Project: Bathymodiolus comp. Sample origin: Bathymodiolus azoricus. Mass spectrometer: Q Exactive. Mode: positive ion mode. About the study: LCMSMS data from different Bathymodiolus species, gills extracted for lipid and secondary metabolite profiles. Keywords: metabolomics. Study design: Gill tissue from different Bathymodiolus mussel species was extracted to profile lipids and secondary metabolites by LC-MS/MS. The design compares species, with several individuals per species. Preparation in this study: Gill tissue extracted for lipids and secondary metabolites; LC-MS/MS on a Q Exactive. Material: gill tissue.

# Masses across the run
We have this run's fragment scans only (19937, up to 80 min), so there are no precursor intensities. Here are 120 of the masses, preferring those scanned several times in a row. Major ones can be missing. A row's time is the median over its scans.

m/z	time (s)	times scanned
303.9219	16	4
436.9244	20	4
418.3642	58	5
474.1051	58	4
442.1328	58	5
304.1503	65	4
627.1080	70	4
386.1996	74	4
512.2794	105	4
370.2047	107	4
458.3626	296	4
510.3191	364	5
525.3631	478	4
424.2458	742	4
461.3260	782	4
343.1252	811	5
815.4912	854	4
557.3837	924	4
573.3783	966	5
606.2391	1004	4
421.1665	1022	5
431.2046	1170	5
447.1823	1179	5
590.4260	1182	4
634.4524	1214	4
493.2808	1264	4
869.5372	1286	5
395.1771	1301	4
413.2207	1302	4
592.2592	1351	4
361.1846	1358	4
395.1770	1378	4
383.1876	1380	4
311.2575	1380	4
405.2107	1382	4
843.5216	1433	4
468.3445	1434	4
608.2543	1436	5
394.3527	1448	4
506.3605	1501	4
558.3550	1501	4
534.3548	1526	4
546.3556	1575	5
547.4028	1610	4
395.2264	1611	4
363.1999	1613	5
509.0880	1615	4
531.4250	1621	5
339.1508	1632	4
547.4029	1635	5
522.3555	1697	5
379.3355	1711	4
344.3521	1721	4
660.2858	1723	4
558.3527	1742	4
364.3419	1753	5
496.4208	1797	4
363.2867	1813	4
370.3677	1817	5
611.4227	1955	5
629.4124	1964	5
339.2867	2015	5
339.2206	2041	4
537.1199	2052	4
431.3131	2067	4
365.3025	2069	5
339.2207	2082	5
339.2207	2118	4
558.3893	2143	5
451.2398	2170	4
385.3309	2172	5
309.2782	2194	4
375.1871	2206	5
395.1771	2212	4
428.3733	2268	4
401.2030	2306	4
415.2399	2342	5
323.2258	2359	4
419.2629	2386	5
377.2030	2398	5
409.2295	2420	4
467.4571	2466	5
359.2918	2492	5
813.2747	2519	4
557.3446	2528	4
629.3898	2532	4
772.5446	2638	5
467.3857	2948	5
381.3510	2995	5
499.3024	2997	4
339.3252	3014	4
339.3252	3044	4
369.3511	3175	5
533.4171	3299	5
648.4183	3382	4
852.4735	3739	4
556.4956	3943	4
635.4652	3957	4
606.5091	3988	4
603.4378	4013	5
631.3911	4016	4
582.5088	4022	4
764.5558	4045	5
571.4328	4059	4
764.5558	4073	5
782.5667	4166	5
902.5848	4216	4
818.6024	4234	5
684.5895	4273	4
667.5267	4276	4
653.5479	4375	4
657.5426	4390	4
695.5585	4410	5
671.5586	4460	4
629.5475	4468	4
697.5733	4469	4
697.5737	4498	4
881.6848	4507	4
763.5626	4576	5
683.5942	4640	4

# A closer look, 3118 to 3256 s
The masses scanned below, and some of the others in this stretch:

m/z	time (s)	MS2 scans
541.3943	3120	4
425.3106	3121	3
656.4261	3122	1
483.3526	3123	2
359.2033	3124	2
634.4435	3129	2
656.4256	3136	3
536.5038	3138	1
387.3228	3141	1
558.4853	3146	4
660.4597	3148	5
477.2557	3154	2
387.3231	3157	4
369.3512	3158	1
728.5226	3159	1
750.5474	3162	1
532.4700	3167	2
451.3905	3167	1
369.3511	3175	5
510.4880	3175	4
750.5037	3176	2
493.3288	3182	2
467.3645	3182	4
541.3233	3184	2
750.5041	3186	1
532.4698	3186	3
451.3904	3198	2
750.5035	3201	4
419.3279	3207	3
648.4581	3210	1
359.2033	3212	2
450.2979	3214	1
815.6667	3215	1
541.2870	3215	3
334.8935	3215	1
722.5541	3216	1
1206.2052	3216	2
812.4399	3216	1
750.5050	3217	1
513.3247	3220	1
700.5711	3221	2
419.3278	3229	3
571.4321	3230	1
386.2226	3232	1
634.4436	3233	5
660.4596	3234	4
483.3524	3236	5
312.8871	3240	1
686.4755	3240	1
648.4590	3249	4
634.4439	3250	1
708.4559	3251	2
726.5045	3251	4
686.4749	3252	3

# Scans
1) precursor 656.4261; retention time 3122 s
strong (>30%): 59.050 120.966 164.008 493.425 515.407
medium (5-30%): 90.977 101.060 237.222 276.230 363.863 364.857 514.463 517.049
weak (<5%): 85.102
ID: C33H64NNaO8P+; most likely C33H64NO8P as [M+Na]+. No structure assigned. Class: Glycerophospholipids.
Fragment ions: 59.050 C3H7O+; 85.102 C6H13+; 101.060 C5H9O2+; 164.008 C2H8NNaO4P+; 237.222 C16H29O+; 276.230 C16H31NNaO+; 515.407 C31H56NaO4+ (C2H8NO4P lost)

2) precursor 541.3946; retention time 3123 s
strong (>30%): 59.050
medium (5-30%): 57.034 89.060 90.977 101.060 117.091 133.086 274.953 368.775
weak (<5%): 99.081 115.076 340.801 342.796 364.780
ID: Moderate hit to PPG (9), CC(O)COC(C)COC(C)COC(C)COC(C)COC(C)COC(C)COC(C)COC(C)CO; C27H56O10 as [M+H]+. The formula is firmer than the structure. Compound class: Organic oxygen compounds / Organooxygen compounds.
Fragment ions: 57.034 C3H5O+; 59.050 C3H7O+; 99.081 C6H11O+; 115.076 C6H11O2+; 117.091 C6H13O2+

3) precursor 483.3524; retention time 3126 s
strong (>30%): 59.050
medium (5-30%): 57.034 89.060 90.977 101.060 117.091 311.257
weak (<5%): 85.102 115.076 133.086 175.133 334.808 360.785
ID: [M+H]+ of C24H50O9. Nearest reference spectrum PPG (8), CC(O)COC(C)COC(C)COC(C)COC(C)COC(C)COC(C)COC(C)CO; the fit is partial, so an isomer is as likely. (Organic oxygen compounds / Organooxygen compounds).
Fragment ions: 57.034 C3H5O+; 59.050 C3H7O+; 115.076 C6H11O2+; 117.091 C6H13O2+; 175.133 C9H19O3+

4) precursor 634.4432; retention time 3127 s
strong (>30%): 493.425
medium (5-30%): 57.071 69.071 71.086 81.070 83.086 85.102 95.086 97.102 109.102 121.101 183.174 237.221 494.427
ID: phosphatidylethanolamine; PE 28:1; C33H64NO8P; [M+H]+.
Fragment ions: 57.071 C4H9+; 69.071 C5H9+; 71.086 C5H11+; 81.070 C6H9+; 83.086 C6H11+; 85.102 C6H13+; 95.086 C7H11+; 97.102 C7H13+; 109.102 C8H13+; 121.101 C9H13+; 183.174 C12H23O+; 237.221 C16H29O+; 493.425 C31H57O4+ (C2H8NO4P lost)

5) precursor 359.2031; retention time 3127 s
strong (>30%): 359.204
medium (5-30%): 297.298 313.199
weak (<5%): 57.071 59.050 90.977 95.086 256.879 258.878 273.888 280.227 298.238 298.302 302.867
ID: Best ion formula, uncertain: C16H32NaO7+. This spectrum alone may not be enough to confirm it.

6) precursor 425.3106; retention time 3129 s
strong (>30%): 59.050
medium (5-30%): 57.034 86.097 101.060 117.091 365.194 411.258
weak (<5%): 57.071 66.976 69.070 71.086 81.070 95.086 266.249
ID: [M+H]+ of C21H44O8: PPG (7), CC(O)COC(C)COC(C)COC(C)COC(C)COC(C)COC(C)CO, or an isomer much like it. Class: Organooxygen compounds.
Candidates for C21H44O8 [M+H]+, with the chance of each: 47% PPG (7), CC(O)COC(C)COC(C)COC(C)COC(C)COC(C)COC(C)CO; 53% other
Fragment ions: 57.034 C3H5O+; 59.050 C3H7O+; 101.060 C5H9O2+; 117.091 C6H13O2+

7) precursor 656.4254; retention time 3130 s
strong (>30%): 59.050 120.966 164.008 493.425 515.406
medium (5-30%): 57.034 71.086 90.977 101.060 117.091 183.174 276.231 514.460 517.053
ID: C33H64NNaO8P+; most likely C33H64NO8P as [M+Na]+. No structure assigned. Class: Glycerophospholipids.
Fragment ions: 57.034 C3H5O+; 59.050 C3H7O+; 71.086 C5H11+; 101.060 C5H9O2+; 117.091 C6H13O2+; 164.008 C2H8NNaO4P+; 183.174 C12H23O+; 276.231 C16H31NNaO+; 493.425 C29H58NaO4+ (C4H6NO4P lost); 514.460 C32H61NNaO2+ (CH3O6P lost)

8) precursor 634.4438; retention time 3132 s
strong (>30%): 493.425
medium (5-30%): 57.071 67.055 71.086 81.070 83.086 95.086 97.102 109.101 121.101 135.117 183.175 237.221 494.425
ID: Level 3: PE 28:1 | C33H64NO8P | [M+H]+.
Fragment ions: 57.071 C4H9+; 67.055 C5H7+; 71.086 C5H11+; 81.070 C6H9+; 83.086 C6H11+; 95.086 C7H11+; 97.102 C7H13+; 109.101 C8H13+; 121.101 C9H13+; 135.117 C10H15+; 183.175 C12H23O+; 493.425 C31H57O4+ (C2H8NO4P lost)

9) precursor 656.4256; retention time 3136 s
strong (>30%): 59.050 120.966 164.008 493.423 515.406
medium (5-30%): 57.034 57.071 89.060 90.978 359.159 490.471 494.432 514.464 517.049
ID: C33H64NNaO8P+; most likely C33H64NO8P as [M+Na]+. No structure assigned. Class: Glycerophospholipids.
Fragment ions: 57.034 C3H5O+; 57.071 C4H9+; 59.050 C3H7O+; 164.008 C2H8NNaO4P+; 359.159 C15H29NaO6P+; 493.423 C29H58NaO4+ (C4H6NO4P lost)

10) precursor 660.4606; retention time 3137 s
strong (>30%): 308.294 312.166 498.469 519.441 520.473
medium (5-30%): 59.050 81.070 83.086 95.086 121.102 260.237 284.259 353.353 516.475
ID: Lipid: PE 30:2 (C35H66NO8P, [M+H]+). Sum composition; the individual chains are not resolved.
Fragment ions: 59.050 C3H7O+; 81.070 C6H9+; 83.086 C6H11+; 95.086 C7H11+; 121.102 C9H13+; 284.259 C17H34NO2+; 498.469 C34H60NO+; 519.441 C33H59O4+ (C2H8NO4P lost); 520.473 C33H62NO3+ (C2H5O5P lost)

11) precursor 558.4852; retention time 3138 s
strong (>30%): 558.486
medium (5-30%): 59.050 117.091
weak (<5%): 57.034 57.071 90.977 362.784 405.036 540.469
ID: Composition C34H65NNaO3+; not identified further. Another ion of the same compound would help confirm this.
Fragment ions: 57.034 C3H5O+; 59.050 C3H7O+; 117.091 C6H13O2+; 558.486 precursor

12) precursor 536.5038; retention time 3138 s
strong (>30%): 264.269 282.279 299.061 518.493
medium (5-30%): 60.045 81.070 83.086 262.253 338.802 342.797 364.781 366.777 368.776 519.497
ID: Level 3: Cer 34:2;O2 | C34H65NO3 | [M+H]+. Only the total of carbons and double bonds is known.
Fragment ions: 60.045 C2H6NO+; 81.070 C6H9+; 83.086 C6H11+; 262.253 C18H32N+; 264.269 C18H34N+; 282.279 C18H36NO+; 518.493 C34H64NO2+ (H2O lost)

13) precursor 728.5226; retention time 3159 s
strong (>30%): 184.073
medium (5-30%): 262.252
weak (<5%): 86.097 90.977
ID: PC 32:3, C40H74NO8P, [M+H]+; phosphatidylcholine by its class-specific fragments.
Fragment ions: 86.097 C5H12N+; 184.073 C5H15NO4P+

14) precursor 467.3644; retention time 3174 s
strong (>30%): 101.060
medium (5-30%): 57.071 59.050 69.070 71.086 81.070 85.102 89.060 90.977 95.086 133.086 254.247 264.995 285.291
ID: By mass alone: 133.086 C6H13O3+, 101.060 C5H9O2+, 95.086 C7H11+, 89.060 C4H9O2+, 85.102 C6H13+, 81.070 C6H9+, 71.086 C5H11+, 69.070 C5H9+, 59.050 C3H7O+, 57.071 C4H9+. No formula scored well. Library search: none.

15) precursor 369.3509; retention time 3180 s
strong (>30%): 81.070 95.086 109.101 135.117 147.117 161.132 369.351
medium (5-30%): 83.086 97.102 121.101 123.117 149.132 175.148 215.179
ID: Composition C27H45+; not identified further. Class: Steroids and steroid derivatives.
Fragment ions: 81.070 C6H9+; 83.086 C6H11+; 95.086 C7H11+; 97.102 C7H13+; 109.101 C8H13+; 121.101 C9H13+; 123.117 C9H15+; 135.117 C10H15+; 147.117 C11H15+; 149.132 C11H17+; 161.132 C12H17+; 175.148 C13H19+ (C14H26 lost); 215.179 C16H23+ (C11H22 lost); 369.351 precursor

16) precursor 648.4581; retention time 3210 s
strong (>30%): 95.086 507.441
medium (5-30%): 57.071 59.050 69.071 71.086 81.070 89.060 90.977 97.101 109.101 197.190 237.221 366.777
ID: Fragments are those of a phosphatidylethanolamine. Mass fits PE 29:1, C34H66NO8P, as [M+H]+.
Fragment ions: 57.071 C4H9+; 59.050 C3H7O+; 69.071 C5H9+; 71.086 C5H11+; 81.070 C6H9+; 95.086 C7H11+; 97.101 C7H13+; 109.101 C8H13+; 197.190 C13H25O+; 237.221 C16H29O+; 507.441 C32H59O4+ (C2H8NO4P lost)

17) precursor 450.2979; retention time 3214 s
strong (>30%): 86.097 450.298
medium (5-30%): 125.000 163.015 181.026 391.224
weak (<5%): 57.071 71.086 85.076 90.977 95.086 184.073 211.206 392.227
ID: Composition C22H45NO6P+; not identified further. Class: Glycerophospholipids.
Fragment ions: 57.071 C4H9+; 71.086 C5H11+; 86.097 C5H12N+; 95.086 C7H11+; 125.000 C2H6O4P+; 163.015 C5H8O4P+; 181.026 C5H10O5P+; 184.073 C5H15NO4P+; 211.206 C14H27O+; 450.298 precursor

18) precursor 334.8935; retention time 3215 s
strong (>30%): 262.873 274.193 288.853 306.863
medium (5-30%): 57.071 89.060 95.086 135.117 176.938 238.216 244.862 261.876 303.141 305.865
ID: Precursor loses C2H4 to 306.863, C2H6O to 288.853. By mass alone: 95.086 C7H11+, 89.060 C4H9O2+. No formula scored well. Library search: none.

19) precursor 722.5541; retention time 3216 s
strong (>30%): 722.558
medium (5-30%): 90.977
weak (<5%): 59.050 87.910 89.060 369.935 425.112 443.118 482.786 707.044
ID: Composition C40H77NNaO8+; not identified further. Another ion of the same compound would help confirm this.

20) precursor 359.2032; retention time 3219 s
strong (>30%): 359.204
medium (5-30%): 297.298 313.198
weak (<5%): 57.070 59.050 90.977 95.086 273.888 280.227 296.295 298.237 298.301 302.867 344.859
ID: Precursor loses CH2O2 to 313.198. By mass alone: 95.086 C7H11+, 59.050 C3H7O+, 57.070 C4H9+. No formula scored well. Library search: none.

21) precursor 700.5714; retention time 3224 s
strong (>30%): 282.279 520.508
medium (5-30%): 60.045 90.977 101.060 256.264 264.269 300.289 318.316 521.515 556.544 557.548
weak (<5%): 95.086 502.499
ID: Composition C40H78NO8+; not identified further.

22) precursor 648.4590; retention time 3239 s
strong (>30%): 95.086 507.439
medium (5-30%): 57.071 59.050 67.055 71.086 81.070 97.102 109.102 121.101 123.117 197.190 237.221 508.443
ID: Lipid: PE 29:1 (C34H66NO8P, [M+H]+). Only the total of carbons and double bonds is known.
Fragment ions: 57.071 C4H9+; 59.050 C3H7O+; 67.055 C5H7+; 71.086 C5H11+; 81.070 C6H9+; 95.086 C7H11+; 97.102 C7H13+; 109.102 C8H13+; 121.101 C9H13+; 123.117 C9H15+; 197.190 C13H25O+; 237.221 C16H29O+

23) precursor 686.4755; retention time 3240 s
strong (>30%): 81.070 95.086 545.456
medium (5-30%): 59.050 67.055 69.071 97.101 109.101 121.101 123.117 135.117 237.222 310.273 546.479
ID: phosphatidylethanolamine; PE 32:3; C37H68NO8P; [M+H]+.
Fragment ions: 59.050 C3H7O+; 67.055 C5H7+; 69.071 C5H9+; 81.070 C6H9+; 95.086 C7H11+; 97.101 C7H13+; 109.101 C8H13+; 121.101 C9H13+; 123.117 C9H15+; 135.117 C10H15+; 237.222 C16H29O+; 545.456 C35H61O4+ (C2H8NO4P lost)

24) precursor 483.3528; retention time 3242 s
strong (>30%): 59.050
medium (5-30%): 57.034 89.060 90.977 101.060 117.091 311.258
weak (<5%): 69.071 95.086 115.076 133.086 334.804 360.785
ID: [M+H]+ of C24H50O9. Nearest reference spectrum PPG (8), OC(C)COC(C)COC(C)COC(C)COC(C)COC(C)COC(C)COC(C)CO; the fit is partial, so an isomer is as likely. Class: Organic oxygen compounds / Organooxygen compounds.
Fragment ions: 57.034 C3H5O+; 59.050 C3H7O+; 115.076 C6H11O2+; 117.091 C6H13O2+

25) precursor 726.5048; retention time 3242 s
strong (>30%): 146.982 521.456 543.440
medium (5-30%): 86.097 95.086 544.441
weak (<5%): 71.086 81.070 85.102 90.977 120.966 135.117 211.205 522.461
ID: Lipid PC 30:1 (C38H74NO8P, [M+Na]+); chains and positions are not fixed.
Fragment ions: 86.097 C5H12N+; 95.086 C7H11+; 146.982 C2H5NaO4P+; 543.440 C33H60NaO4+ (C5H14NO4P lost)

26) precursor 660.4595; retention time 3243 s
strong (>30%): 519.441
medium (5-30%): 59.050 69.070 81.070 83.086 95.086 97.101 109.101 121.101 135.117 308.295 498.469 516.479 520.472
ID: PE 30:2, C35H66NO8P, [M+H]+; phosphatidylethanolamine by its class-specific fragments.
Fragment ions: 59.050 C3H7O+; 69.070 C5H9+; 81.070 C6H9+; 83.086 C6H11+; 95.086 C7H11+; 97.101 C7H13+; 109.101 C8H13+; 121.101 C9H13+; 135.117 C10H15+; 308.295 C20H38NO+; 498.469 C34H60NO+; 516.479 C34H62NO2+ (CH5O6P lost); 519.441 C33H59O4+ (C2H8NO4P lost)

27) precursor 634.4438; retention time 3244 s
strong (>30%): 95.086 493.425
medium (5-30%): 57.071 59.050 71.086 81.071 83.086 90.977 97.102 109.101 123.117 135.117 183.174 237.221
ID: Lipid: PE 28:1 (C33H64NO8P, [M+H]+).
Fragment ions: 57.071 C4H9+; 59.050 C3H7O+; 71.086 C5H11+; 81.071 C6H9+; 83.086 C6H11+; 95.086 C7H11+; 97.102 C7H13+; 109.101 C8H13+; 123.117 C9H15+; 135.117 C10H15+; 237.221 C16H29O+; 493.425 C31H57O4+ (C2H8NO4P lost)

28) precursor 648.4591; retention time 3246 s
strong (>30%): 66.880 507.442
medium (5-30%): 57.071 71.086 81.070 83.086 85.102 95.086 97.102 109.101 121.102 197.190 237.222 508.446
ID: Lipid: PE 29:1 (C34H66NO8P, [M+H]+).
Fragment ions: 57.071 C4H9+; 71.086 C5H11+; 81.070 C6H9+; 83.086 C6H11+; 85.102 C6H13+; 95.086 C7H11+; 97.102 C7H13+; 109.101 C8H13+; 121.102 C9H13+; 197.190 C13H25O+; 237.222 C16H29O+; 507.442 C32H59O4+ (C2H8NO4P lost)

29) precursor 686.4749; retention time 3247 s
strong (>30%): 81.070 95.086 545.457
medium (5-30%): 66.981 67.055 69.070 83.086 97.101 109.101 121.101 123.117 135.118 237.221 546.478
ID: [M+H]+ of PE 32:3, C37H68NO8P (rule-based lipid annotation).
Fragment ions: 67.055 C5H7+; 69.070 C5H9+; 81.070 C6H9+; 83.086 C6H11+; 95.086 C7H11+; 97.101 C7H13+; 109.101 C8H13+; 121.101 C9H13+; 123.117 C9H15+; 135.118 C10H15+; 545.457 C35H61O4+ (C2H8NO4P lost)

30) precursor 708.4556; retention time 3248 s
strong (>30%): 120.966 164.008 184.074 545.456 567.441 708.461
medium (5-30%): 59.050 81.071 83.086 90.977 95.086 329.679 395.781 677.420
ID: Composition C37H68NNaO8P+; not identified further. Class: Glycerophospholipids.
Fragment ions: 59.050 C3H7O+; 81.071 C6H9+; 83.086 C6H11+; 95.086 C7H11+; 164.008 C2H8NNaO4P+; 708.461 precursor

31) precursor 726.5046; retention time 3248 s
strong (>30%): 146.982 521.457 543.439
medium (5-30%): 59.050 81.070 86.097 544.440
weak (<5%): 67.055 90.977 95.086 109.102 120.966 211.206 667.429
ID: Lipid PC 30:1 (C38H74NO8P, [M+Na]+); chains and positions are not fixed.
Fragment ions: 59.050 C3H7O+; 81.070 C6H9+; 86.097 C5H12N+; 146.982 C2H5NaO4P+; 543.439 C33H60NaO4+ (C5H14NO4P lost)

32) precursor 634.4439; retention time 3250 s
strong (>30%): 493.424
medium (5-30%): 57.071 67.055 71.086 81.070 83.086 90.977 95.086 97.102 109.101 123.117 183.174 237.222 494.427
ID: phosphatidylethanolamine; PE 28:1; C33H64NO8P; [M+H]+. Only the total of carbons and double bonds is known.
Fragment ions: 57.071 C4H9+; 67.055 C5H7+; 71.086 C5H11+; 81.070 C6H9+; 83.086 C6H11+; 95.086 C7H11+; 97.102 C7H13+; 109.101 C8H13+; 123.117 C9H15+; 183.174 C12H23O+; 237.222 C16H29O+

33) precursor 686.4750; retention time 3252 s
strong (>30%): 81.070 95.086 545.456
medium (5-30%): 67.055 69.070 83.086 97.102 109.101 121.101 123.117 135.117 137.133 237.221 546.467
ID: Lipid: PE 32:3 (C37H68NO8P, [M+H]+).
Fragment ions: 67.055 C5H7+; 69.070 C5H9+; 81.070 C6H9+; 83.086 C6H11+; 95.086 C7H11+; 97.102 C7H13+; 109.101 C8H13+; 121.101 C9H13+; 123.117 C9H15+; 135.117 C10H15+; 137.133 C10H17+; 237.221 C16H29O+; 545.456 C35H61O4+ (C2H8NO4P lost); 546.467 C31H65NO4P+ (C6H4O4 lost)

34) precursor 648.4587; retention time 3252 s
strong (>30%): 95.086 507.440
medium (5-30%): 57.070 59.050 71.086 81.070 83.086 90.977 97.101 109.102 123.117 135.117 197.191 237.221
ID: Fragments are those of a phosphatidylethanolamine. Mass fits PE 29:1, C34H66NO8P, as [M+H]+.
Fragment ions: 57.070 C4H9+; 59.050 C3H7O+; 71.086 C5H11+; 81.070 C6H9+; 83.086 C6H11+; 95.086 C7H11+; 97.101 C7H13+; 109.102 C8H13+; 123.117 C9H15+; 135.117 C10H15+; 197.191 C13H25O+; 237.221 C16H29O+; 507.440 C32H59O4+ (C2H8NO4P lost)

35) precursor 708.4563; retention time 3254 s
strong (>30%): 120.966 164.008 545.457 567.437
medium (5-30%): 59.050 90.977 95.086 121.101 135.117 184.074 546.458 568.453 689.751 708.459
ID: Composition C37H68NNaO8P+; not identified further. Class: Glycerophospholipids.
Fragment ions: 59.050 C3H7O+; 95.086 C7H11+; 121.101 C9H13+; 135.117 C10H15+; 164.008 C2H8NNaO4P+; 708.459 precursor

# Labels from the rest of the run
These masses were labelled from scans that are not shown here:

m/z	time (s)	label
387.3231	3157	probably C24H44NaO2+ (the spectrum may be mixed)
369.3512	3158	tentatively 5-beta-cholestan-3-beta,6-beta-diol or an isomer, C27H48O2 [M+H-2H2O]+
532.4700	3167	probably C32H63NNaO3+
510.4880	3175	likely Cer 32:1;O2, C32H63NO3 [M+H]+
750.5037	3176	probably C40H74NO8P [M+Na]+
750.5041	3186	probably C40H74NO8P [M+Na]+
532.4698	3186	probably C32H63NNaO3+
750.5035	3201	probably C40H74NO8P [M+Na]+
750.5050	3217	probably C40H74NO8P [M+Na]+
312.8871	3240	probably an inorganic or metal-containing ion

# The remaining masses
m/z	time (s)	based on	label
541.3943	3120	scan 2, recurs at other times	tentatively PPG (9) or an isomer, C27H56O10 [M+H]+, usually a lab contaminant (perhaps background, or a peak's tail)
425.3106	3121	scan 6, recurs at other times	PPG (7) or an isomer, C21H44O8 [M+H]+, usually a lab contaminant (perhaps background, or a peak's tail)
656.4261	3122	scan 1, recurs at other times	probably C33H64NO8P [M+Na]+ (perhaps background, or a peak's tail)
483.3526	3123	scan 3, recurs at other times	tentatively PPG (8) or an isomer, C24H50O9 [M+H]+, usually a lab contaminant (perhaps background, or a peak's tail)
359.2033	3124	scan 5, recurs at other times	tentatively C16H32NaO7+ (perhaps background, or a peak's tail)
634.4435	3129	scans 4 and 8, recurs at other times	PE 28:1, C33H64NO8P [M+H]+ (perhaps background, or a peak's tail)
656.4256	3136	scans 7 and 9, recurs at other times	probably C33H64NO8P [M+Na]+ (perhaps background, or a peak's tail)
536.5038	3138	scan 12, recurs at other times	Cer 34:2;O2, C34H65NO3 [M+H]+ (perhaps background, or a peak's tail)
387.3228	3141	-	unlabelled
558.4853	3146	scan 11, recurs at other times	probably C34H65NNaO3+ (perhaps background, or a peak's tail)
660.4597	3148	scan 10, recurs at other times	PE 30:2, C35H66NO8P [M+H]+ (perhaps background, or a peak's tail)
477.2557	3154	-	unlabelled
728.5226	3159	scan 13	PC 32:3, C40H74NO8P [M+H]+
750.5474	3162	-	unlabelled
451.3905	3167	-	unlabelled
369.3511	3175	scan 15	C27H45+
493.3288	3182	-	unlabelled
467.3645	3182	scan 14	unlabelled
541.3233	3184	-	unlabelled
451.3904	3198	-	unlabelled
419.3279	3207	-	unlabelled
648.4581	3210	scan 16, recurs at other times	PE 29:1, C34H66NO8P [M+H]+ (perhaps background, or a peak's tail)
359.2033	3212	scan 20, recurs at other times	unlabelled (perhaps background, or a peak's tail)
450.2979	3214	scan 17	C22H45NO6P+
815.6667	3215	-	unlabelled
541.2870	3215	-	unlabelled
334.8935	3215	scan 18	unlabelled
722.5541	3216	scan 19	probably C40H77NNaO8+
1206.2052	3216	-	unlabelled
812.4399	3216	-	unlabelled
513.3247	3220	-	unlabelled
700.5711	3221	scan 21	probably C40H78NO8+
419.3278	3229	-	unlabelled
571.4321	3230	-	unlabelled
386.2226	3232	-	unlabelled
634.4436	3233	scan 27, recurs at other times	PE 28:1, C33H64NO8P [M+H]+ (perhaps background, or a peak's tail)
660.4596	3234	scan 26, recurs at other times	PE 30:2, C35H66NO8P [M+H]+ (perhaps background, or a peak's tail)
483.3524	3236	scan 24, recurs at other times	tentatively PPG (8) or an isomer, C24H50O9 [M+H]+, usually a lab contaminant (perhaps background, or a peak's tail)
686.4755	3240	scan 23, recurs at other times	PE 32:3, C37H68NO8P [M+H]+ (perhaps background, or a peak's tail)
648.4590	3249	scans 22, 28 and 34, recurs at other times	PE 29:1, C34H66NO8P [M+H]+ (perhaps background, or a peak's tail)
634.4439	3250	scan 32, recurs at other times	PE 28:1, C33H64NO8P [M+H]+ (perhaps background, or a peak's tail)
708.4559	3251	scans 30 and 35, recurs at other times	C37H68NNaO8P+ (perhaps background, or a peak's tail)
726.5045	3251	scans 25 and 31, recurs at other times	PC 30:1, C38H74NO8P [M+Na]+ (perhaps background, or a peak's tail)
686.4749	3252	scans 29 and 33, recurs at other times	PE 32:3, C37H68NO8P [M+H]+ (perhaps background, or a peak's tail)